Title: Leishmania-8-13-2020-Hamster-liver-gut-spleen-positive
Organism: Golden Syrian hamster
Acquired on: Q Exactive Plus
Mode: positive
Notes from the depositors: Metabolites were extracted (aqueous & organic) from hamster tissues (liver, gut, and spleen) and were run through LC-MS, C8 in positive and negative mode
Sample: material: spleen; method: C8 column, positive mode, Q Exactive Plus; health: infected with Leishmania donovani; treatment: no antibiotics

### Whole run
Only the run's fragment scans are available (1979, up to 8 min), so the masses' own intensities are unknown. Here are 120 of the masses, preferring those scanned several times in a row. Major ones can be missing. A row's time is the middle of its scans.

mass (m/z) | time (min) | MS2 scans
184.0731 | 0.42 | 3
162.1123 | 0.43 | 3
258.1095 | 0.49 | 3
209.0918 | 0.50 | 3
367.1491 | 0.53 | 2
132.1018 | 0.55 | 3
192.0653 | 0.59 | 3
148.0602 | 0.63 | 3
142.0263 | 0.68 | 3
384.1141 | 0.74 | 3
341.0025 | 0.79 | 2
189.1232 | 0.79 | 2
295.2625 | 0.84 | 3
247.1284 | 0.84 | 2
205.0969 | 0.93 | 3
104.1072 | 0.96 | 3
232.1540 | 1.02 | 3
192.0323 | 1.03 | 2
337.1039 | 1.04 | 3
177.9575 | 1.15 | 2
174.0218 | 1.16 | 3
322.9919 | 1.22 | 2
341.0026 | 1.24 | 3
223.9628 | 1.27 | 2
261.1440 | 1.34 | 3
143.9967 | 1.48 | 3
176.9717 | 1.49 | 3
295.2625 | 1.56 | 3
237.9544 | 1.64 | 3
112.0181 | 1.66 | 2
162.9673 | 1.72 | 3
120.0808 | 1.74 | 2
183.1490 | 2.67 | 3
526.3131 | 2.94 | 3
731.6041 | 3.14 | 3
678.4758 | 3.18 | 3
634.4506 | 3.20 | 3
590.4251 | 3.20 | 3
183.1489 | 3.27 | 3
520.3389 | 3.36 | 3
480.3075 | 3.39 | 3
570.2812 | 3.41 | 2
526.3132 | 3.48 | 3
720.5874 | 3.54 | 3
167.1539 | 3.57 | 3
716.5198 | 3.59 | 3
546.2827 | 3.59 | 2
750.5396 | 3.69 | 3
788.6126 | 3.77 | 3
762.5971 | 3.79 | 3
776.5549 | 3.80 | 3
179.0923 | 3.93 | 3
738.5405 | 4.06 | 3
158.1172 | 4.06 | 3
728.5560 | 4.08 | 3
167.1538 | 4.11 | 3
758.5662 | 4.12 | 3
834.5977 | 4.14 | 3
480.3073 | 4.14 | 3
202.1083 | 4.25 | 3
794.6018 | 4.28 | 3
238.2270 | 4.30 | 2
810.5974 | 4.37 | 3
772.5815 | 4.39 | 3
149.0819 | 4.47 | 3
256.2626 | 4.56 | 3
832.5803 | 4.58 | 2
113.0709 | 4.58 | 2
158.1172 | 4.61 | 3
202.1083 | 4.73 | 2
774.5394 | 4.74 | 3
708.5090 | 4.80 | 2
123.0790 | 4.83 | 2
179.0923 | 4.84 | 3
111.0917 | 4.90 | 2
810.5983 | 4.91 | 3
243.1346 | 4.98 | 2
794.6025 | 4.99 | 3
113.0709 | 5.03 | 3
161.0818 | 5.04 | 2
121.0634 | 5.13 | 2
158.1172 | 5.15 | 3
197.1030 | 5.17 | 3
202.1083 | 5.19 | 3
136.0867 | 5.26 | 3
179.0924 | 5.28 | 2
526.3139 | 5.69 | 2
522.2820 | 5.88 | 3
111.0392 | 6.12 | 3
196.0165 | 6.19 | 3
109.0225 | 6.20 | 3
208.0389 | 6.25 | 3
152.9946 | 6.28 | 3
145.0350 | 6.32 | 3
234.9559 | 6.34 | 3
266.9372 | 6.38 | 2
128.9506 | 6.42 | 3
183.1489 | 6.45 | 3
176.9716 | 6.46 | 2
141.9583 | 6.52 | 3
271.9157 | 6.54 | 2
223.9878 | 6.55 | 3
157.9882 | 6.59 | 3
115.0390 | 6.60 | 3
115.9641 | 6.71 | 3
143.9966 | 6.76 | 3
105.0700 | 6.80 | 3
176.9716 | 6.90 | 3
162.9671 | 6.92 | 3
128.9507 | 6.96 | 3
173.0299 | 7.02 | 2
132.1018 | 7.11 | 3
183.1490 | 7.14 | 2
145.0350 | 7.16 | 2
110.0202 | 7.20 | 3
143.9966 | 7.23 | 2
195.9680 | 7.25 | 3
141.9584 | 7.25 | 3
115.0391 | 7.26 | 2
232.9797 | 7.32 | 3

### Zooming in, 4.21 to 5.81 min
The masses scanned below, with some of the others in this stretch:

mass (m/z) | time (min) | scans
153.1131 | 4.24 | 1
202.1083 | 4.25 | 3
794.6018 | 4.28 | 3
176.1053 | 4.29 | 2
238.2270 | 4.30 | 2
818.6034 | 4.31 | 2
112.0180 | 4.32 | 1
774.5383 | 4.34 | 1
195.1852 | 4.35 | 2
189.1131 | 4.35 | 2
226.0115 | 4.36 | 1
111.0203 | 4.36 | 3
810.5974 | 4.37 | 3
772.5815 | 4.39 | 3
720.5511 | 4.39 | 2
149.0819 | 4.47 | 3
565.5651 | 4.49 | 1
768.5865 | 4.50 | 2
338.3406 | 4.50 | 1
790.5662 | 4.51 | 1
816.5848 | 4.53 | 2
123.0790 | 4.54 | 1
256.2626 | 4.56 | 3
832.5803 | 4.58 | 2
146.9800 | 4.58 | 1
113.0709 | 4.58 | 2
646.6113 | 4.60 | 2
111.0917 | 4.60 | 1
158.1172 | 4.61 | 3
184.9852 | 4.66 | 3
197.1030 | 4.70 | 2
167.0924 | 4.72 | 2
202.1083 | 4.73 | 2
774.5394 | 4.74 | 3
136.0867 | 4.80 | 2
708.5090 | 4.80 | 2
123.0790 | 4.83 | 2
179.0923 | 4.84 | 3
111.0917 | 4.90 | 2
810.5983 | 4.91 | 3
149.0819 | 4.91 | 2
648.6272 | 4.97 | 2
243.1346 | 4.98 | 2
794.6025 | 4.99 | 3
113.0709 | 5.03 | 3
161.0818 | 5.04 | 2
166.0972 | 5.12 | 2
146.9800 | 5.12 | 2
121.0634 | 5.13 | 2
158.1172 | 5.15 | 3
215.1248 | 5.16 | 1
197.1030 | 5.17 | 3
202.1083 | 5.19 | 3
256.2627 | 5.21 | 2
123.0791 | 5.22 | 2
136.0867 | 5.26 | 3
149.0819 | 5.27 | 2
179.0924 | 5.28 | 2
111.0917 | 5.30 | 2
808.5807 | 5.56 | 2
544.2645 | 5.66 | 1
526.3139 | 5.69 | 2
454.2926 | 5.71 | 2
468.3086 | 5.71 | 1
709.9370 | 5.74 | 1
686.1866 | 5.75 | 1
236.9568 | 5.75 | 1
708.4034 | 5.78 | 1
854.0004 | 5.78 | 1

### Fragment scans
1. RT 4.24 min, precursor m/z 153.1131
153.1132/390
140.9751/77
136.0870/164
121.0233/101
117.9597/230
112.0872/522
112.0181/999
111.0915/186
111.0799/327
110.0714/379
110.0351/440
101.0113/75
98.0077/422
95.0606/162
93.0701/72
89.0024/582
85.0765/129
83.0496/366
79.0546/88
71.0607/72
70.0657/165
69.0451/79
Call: Ion formula probably C7H13N4+.

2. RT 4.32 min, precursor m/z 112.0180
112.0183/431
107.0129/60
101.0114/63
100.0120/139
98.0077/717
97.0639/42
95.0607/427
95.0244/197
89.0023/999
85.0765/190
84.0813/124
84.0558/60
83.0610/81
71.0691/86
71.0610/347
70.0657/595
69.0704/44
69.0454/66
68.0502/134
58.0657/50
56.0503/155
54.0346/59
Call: No formula scored well. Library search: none.

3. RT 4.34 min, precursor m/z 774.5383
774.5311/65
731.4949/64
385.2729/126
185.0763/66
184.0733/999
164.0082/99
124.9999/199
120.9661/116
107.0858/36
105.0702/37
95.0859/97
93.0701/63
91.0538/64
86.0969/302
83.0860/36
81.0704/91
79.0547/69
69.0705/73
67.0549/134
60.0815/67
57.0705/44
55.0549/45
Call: The ion is C45H77NO7P+. Estimated probability 0.94. Likely class: Glycerophospholipids. This scan alone may not settle the call.
Annotated peaks:
- 55.0549: C4H7+
- 57.0705: C4H9+
- 60.0815: C3H10N+
- 67.0549: C5H7+
- 69.0705: C5H9+
- 79.0547: C6H7+
- 81.0704: C6H9+
- 86.0969: C5H12N+
- 91.0538: C7H7+
- 93.0701: C7H9+
- 95.0859: C7H11+
- 124.9999: C2H6O4P+
- 184.0733: C5H15NO4P+

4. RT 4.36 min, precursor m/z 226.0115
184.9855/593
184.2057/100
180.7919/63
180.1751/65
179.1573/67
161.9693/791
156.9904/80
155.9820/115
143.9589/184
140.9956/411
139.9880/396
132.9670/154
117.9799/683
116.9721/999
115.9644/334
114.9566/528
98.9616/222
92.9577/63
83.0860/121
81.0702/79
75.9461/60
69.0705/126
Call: Reads as inorganic or metal-containing ion. Estimated probability 0.80.

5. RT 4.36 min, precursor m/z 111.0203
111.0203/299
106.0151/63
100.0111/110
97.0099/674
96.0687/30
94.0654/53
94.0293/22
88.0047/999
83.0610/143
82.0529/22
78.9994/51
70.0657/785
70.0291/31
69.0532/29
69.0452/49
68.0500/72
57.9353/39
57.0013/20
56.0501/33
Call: No formula scored well. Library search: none.

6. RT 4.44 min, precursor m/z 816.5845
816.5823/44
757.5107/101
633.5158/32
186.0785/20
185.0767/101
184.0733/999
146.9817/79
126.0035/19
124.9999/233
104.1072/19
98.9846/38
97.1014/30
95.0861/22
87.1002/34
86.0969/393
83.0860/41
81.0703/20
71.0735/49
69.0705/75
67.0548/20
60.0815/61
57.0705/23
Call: Ion formula probably C46H84NNaO7P+. Estimated probability 0.57.
Annotated peaks:
- 60.0815: C3H10N+
- 69.0705: C5H9+
- 83.0860: C6H11+
- 86.0969: C5H12N+
- 146.9817: C2H5NaO4P+
- 816.5823: C46H84NNaO7P+ (precursor)

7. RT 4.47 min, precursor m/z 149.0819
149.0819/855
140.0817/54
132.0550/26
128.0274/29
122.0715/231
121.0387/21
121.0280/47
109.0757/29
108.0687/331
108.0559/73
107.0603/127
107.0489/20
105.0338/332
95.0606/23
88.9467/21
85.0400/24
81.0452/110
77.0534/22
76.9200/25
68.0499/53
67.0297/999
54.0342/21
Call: Ion C7H9N4+, likely [M+H]+ of C7H8N4; structure open. Estimated probability 0.79.
Annotated peaks:
- 67.0297: C3H3N2+ (loss of C4H6N2)
- 68.0499: C4H6N+ (loss of C3H3N3)
- 81.0452: C4H5N2+ (loss of C3H4N2)
- 107.0603: C6H7N2+ (loss of CH2N2)
- 108.0559: C5H6N3+ (loss of C2H3N)
- 108.0687: C6H8N2+•
- 122.0715: C6H8N3+ (loss of HCN)
- 149.0819: C7H9N4+ (precursor)
Chance of each structure for C7H8N4 [M+H]+:
- (4,6-Dimethylpyrimidin-2-yl)cyanamide, Cc1cc(C)nc(NC#N)n1, p=17%
- (2,6-dimethylpyrimidin-4-yl)cyanamide, Cc1cc(NC#N)nc(C)n1, p=10%
- 5,7-dimethyl-[1,2,4]triazolo[1,5-a]pyrimidine, Cc1cc(C)n2ncnc2n1, p=6%
- not listed, p=67%

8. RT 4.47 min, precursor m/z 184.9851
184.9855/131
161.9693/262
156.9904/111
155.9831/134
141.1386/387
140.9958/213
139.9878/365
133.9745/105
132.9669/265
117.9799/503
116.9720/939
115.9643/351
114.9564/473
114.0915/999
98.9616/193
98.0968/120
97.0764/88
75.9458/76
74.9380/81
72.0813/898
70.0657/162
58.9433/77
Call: Reads as inorganic or metal-containing ion. This scan alone may not settle the call. Estimated probability 0.78.

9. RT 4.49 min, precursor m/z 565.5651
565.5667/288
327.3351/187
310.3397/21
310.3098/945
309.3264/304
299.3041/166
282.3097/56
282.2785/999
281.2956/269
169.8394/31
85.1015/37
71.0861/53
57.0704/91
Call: Likely N-[2-(hexadecanoylamino)ethyl]octadecanamide, CCCCCCCCCCCCCCCCCC(=O)NCCNC(=O)CCCCCCCCCCCCCCC or a close isomer (C36H72N2O2, [M+H]+). Estimated probability 0.73.
Annotated peaks:
- 57.0704: C4H9+
- 71.0861: C5H11+
- 281.2956: C18H37N2+
- 282.2785: C18H36NO+
- 309.3264: C20H41N2+
- 310.3098: C20H40NO+
- 565.5667: C36H73N2O2+ (precursor)

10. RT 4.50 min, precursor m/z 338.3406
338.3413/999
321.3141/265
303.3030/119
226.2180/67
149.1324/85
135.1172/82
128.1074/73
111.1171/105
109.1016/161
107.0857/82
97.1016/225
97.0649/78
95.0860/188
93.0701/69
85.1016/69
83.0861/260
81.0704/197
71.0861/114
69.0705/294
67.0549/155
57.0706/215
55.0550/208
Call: Ion C22H44NO+, likely [M+H]+ of C22H43NO; structure open. This scan alone may not settle the call. Estimated probability 0.90.
Annotated peaks:
- 55.0550: C4H7+
- 57.0706: C4H9+
- 67.0549: C5H7+
- 69.0705: C5H9+
- 71.0861: C5H11+
- 81.0704: C6H9+
- 83.0861: C6H11+
- 85.1016: C6H13+
- 93.0701: C7H9+
- 95.0860: C7H11+
- 97.0649: C6H9O+
- 97.1016: C7H13+
- 107.0857: C8H11+
- 109.1016: C8H13+
- 111.1171: C8H15+
- 128.1074: C7H14NO+
- 135.1172: C10H15+
- 149.1324: C11H17+
- 226.2180: C14H28NO+
- 338.3413: C22H44NO+ (precursor)

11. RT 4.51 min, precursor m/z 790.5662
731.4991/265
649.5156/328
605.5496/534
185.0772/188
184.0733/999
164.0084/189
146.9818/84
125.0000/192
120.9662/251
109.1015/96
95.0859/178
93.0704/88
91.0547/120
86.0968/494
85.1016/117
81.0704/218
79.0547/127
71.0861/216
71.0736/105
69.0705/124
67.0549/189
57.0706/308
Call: Ion formula probably C44H82NNaO7P+. Another ion of the same compound would help confirm this. Estimated probability 0.76.
Annotated peaks:
- 57.0706: C4H9+
- 67.0549: C5H7+
- 69.0705: C5H9+
- 71.0861: C5H11+
- 79.0547: C6H7+
- 81.0704: C6H9+
- 85.1016: C6H13+
- 86.0968: C5H12N+
- 91.0547: C7H7+
- 93.0704: C7H9+
- 95.0859: C7H11+
- 109.1015: C8H13+
- 146.9818: C2H5NaO4P+
- 164.0084: C2H8NNaO4P+
- 731.4991: C41H73NaO7P+ (loss of C3H9N)

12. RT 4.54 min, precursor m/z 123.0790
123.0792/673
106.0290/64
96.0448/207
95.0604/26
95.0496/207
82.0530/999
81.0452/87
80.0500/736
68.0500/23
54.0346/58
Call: Fragments with one fitting formula: 95.0496 C6H7O+, 81.0452 C4H5N2+, 80.0500 C5H6N+, 54.0346 C3H4N+. No formula scored well. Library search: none.

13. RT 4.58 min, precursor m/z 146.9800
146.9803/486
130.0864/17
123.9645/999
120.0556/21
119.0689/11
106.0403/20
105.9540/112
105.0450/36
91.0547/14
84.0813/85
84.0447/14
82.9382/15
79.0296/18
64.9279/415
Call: Probably not a sample metabolite as such: magnesium adduct ion, MgC2H4N2O2Cl+. Estimated probability 0.69.

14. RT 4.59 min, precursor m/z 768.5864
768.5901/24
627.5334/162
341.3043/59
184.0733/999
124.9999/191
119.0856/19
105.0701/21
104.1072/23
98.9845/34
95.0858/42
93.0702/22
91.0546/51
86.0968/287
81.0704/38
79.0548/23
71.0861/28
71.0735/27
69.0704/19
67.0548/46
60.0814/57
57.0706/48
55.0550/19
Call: Lipid: PC O-36:4 (C44H82NO7P, [M+H]+). Sum composition; the individual chains are not resolved.
Annotated peaks:
- 57.0706: C4H9+
- 60.0814: C3H10N+
- 67.0548: C5H7+
- 86.0968: C5H12N+
- 91.0546: C7H7+
- 95.0858: C7H11+
- 124.9999: C2H6O4P+
- 184.0733: C5H15NO4P+
- 341.3043: C21H41O3+
- 627.5334: C41H71O4+
- 768.5901: C44H83NO7P+ (precursor)

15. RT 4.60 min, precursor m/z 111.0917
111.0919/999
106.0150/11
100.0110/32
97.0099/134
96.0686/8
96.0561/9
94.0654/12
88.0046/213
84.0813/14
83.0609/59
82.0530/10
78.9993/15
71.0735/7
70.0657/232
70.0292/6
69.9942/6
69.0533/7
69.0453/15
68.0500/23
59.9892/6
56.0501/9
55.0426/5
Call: The ion is C6H11N2+.

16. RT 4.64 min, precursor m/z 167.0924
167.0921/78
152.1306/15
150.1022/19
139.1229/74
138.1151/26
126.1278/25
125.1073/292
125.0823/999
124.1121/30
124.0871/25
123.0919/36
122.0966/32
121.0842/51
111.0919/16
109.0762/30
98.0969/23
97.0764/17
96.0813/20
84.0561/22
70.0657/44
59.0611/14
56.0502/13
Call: Ion C7H11N4O+, likely [M+H]+ of C7H10N4O; structure open. Estimated probability 0.70.
Annotated peaks:
- 70.0657: C4H8N+ (loss of C3H3N3O)
- 125.0823: C5H9N4+ (loss of C2H2O)
- 167.0921: C7H11N4O+ (precursor)
Chance of each structure for C7H10N4O [M+H]+:
- CC(=O)Nc1nc(C)nc(C)n1 (in silico), p=7%
- CC(=O)Nc1nnc(C)c(C)n1 (in silico), p=5%
- not listed, p=88%

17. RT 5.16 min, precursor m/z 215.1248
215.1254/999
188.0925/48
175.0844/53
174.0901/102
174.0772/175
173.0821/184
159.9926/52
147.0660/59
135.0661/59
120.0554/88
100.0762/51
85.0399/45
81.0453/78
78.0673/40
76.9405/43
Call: Fragments with one fitting formula: 120.0554 C6H6N3+. No formula scored well. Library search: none.

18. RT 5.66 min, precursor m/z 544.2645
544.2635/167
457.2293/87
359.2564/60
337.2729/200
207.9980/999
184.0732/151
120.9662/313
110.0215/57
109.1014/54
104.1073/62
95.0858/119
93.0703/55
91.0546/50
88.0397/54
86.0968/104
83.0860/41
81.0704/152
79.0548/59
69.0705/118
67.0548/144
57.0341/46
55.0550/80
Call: Probably LPS 18:2, C24H44NO9P, as [M+Na]+. Estimated probability 0.72.
Annotated peaks:
- 55.0550: C4H7+
- 57.0341: C3H5O+
- 67.0548: C5H7+
- 69.0705: C5H9+
- 79.0548: C6H7+
- 81.0704: C6H9+
- 83.0860: C6H11+
- 86.0968: C5H12N+
- 88.0397: C3H6NO2+
- 91.0546: C7H7+
- 93.0703: C7H9+
- 95.0858: C7H11+
- 104.1073: C5H14NO+
- 109.1014: C8H13+
- 110.0215: C3H5NNaO2+
- 207.9980: C3H8NNaO6P+
- 337.2729: C19H38NaO3+
- 359.2564: C21H36NaO3+
- 544.2635: C24H44NNaO9P+ (precursor)

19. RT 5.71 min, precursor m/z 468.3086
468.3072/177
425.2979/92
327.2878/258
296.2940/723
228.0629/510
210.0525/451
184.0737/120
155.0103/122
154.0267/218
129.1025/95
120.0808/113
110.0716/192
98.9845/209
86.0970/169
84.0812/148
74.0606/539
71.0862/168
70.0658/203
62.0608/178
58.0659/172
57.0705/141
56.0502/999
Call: Fragments with one fitting formula: 129.1025 C6H13N2O+, 120.0808 C8H10N+, 110.0716 C5H8N3+, 86.0970 C5H12N+, 84.0812 C5H10N+, 74.0606 C3H8NO+, 71.0862 C5H11+, 70.0658 C4H8N+, 62.0608 C2H8NO+, 58.0659 C3H8N+, 57.0705 C4H9+, 56.0502 C3H6N+. Often a marker: 110.0716 (histidine immonium), 70.0658 (proline immonium); isomers are possible. No formula scored well. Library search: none.

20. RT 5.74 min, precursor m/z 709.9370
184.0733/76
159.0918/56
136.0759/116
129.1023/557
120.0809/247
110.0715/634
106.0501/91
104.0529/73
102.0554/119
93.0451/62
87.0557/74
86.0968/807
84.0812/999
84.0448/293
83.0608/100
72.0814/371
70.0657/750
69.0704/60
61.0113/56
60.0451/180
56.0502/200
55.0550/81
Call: Fragments with one fitting formula: 159.0918 C10H11N2+, 120.0809 C8H10N+, 110.0715 C5H8N3+, 106.0501 C3H8NO3+, 102.0554 C4H8NO2+, 93.0451 C5H5N2+, 87.0557 C3H7N2O+, 86.0968 C5H12N+, 84.0812 C5H10N+, 84.0448 C4H6NO+, 83.0608 C4H7N2+, 72.0814 C4H10N+, 70.0657 C4H8N+, 69.0704 C5H9+, 60.0451 C2H6NO+, 56.0502 C3H6N+, 55.0550 C4H7+. Often a marker: 120.0809 (phenylalanine immonium), 110.0715 (histidine immonium), 84.0812 (lysine or pipecolate immonium); isomers are possible. No formula scored well. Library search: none.

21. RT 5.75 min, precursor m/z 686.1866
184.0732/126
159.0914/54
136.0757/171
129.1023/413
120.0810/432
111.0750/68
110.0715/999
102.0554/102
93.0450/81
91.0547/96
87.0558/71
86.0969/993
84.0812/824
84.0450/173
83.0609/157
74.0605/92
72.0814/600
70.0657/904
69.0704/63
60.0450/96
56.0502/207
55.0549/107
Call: Fragments with one fitting formula: 159.0914 C10H11N2+, 120.0810 C8H10N+, 110.0715 C5H8N3+, 102.0554 C4H8NO2+, 93.0450 C5H5N2+, 91.0547 C7H7+, 87.0558 C3H7N2O+, 86.0969 C5H12N+, 84.0812 C5H10N+, 84.0450 C4H6NO+, 83.0609 C4H7N2+, 74.0605 C3H8NO+, 72.0814 C4H10N+, 70.0657 C4H8N+, 69.0704 C5H9+, 60.0450 C2H6NO+, 56.0502 C3H6N+, 55.0549 C4H7+. Often a marker: 120.0810 (phenylalanine immonium), 110.0715 (histidine immonium), 84.0812 (lysine or pipecolate immonium); isomers are possible. Ranked ion formulas (unconfirmed): C24H36N3O20+, score 0.09. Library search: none.

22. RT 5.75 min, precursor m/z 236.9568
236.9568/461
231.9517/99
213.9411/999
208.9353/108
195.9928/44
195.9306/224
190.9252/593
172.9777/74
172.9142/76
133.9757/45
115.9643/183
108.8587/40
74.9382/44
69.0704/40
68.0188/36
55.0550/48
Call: Reads as inorganic or metal-containing ion. Estimated probability 0.80.

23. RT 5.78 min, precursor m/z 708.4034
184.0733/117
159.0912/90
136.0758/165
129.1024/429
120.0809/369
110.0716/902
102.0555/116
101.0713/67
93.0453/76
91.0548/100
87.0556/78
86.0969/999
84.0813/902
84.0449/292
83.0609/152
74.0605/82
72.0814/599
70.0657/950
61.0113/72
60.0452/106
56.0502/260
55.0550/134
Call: Fragments with one fitting formula: 120.0809 C8H10N+, 110.0716 C5H8N3+, 102.0555 C4H8NO2+, 101.0713 C4H9N2O+, 93.0453 C5H5N2+, 91.0548 C7H7+, 87.0556 C3H7N2O+, 86.0969 C5H12N+, 84.0813 C5H10N+, 84.0449 C4H6NO+, 83.0609 C4H7N2+, 74.0605 C3H8NO+, 72.0814 C4H10N+, 70.0657 C4H8N+, 60.0452 C2H6NO+, 56.0502 C3H6N+, 55.0550 C4H7+. Often a marker: 120.0809 (phenylalanine immonium), 110.0716 (histidine immonium), 84.0813 (lysine or pipecolate immonium); isomers are possible. No formula scored well. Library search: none.

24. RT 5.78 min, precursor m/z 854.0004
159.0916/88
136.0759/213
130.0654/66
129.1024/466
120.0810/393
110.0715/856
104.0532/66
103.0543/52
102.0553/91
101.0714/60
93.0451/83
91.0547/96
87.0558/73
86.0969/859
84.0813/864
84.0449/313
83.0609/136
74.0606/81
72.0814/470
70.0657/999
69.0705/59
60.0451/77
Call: Fragments with one fitting formula: 159.0916 C10H11N2+, 130.0654 C9H8N+, 120.0810 C8H10N+, 110.0715 C5H8N3+, 103.0543 C8H7+, 102.0553 C4H8NO2+, 101.0714 C4H9N2O+, 93.0451 C5H5N2+, 91.0547 C7H7+, 87.0558 C3H7N2O+, 86.0969 C5H12N+, 84.0813 C5H10N+, 84.0449 C4H6NO+, 83.0609 C4H7N2+, 74.0606 C3H8NO+, 72.0814 C4H10N+, 70.0657 C4H8N+, 69.0705 C5H9+, 60.0451 C2H6NO+. Often a marker: 120.0810 (phenylalanine immonium), 110.0715 (histidine immonium), 84.0813 (lysine or pipecolate immonium); isomers are possible. No formula scored well. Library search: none.

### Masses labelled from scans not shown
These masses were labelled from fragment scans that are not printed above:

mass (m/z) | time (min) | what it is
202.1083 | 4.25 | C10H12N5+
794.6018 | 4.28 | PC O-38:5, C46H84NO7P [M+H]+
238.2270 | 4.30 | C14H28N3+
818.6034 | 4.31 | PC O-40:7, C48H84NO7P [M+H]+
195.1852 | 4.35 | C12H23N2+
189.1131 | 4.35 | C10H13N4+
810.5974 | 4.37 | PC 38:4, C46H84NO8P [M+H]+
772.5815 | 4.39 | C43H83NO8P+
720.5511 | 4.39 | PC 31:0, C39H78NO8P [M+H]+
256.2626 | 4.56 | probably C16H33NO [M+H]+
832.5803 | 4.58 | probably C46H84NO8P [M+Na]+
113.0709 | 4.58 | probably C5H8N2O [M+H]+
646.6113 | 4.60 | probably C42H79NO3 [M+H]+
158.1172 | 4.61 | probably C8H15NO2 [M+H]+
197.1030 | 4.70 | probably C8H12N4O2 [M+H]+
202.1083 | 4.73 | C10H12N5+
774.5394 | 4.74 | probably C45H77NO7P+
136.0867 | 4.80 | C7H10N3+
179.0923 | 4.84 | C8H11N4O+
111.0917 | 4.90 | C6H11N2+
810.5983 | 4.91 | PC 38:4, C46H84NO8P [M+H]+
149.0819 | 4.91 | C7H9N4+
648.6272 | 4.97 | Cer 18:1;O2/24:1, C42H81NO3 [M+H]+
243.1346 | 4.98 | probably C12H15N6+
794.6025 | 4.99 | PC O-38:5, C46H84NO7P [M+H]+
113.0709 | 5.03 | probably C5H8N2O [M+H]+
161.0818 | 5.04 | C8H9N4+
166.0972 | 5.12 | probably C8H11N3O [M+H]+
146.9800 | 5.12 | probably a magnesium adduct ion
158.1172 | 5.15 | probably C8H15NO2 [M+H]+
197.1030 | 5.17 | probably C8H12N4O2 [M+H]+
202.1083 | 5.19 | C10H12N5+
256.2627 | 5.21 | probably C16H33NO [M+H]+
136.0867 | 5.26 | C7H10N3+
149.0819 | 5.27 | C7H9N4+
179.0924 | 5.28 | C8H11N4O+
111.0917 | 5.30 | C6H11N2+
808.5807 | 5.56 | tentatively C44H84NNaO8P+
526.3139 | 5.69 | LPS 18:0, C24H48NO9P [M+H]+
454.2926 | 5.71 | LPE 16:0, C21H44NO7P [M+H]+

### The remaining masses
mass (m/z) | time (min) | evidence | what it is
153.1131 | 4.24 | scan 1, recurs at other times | tentatively C7H13N4+ (perhaps background, or a peak's tail)
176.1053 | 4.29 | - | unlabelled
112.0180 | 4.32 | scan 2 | unlabelled
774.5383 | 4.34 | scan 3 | probably C45H77NO7P+
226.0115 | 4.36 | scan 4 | probably an inorganic or metal-containing ion
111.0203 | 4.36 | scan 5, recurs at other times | unlabelled (perhaps background, or a peak's tail)
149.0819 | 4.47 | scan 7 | probably C7H8N4 [M+H]+
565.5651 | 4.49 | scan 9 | likely N-[2-(hexadecanoylamino)ethyl]octadecanamide or an isomer, C36H72N2O2 [M+H]+, usually a lab contaminant
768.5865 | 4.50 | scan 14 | PC O-36:4, C44H82NO7P [M+H]+
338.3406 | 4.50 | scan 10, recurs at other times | probably C22H43NO [M+H]+ (perhaps background, or a peak's tail)
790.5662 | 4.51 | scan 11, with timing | probably [M+Na]+ of the molecule that gives 768.5865 (PC O-36:4)
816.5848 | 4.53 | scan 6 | tentatively C46H84NNaO7P+
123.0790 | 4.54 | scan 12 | unlabelled
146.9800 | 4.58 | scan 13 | probably a magnesium adduct ion
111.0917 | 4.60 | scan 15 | probably C6H11N2+
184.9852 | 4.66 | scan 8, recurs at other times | probably an inorganic or metal-containing ion (perhaps background, or a peak's tail)
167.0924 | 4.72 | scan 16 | probably C7H10N4O [M+H]+
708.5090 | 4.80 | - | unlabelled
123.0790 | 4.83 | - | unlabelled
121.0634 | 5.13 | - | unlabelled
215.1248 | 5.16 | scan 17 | unlabelled
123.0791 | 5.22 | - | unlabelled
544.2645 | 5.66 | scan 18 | likely LPS 18:2, C24H44NO9P [M+Na]+
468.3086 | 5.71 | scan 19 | unlabelled
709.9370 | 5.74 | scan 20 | unlabelled
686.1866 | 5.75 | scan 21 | unlabelled
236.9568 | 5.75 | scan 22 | probably an inorganic or metal-containing ion
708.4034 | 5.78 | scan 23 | unlabelled
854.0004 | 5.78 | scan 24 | unlabelled

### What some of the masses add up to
- At 4.50 min, 2 masses probably come from one molecule, PC O-36:4 (C44H82NO7P): 768.5865 [M+H]+ and 790.5662 [M+Na]+.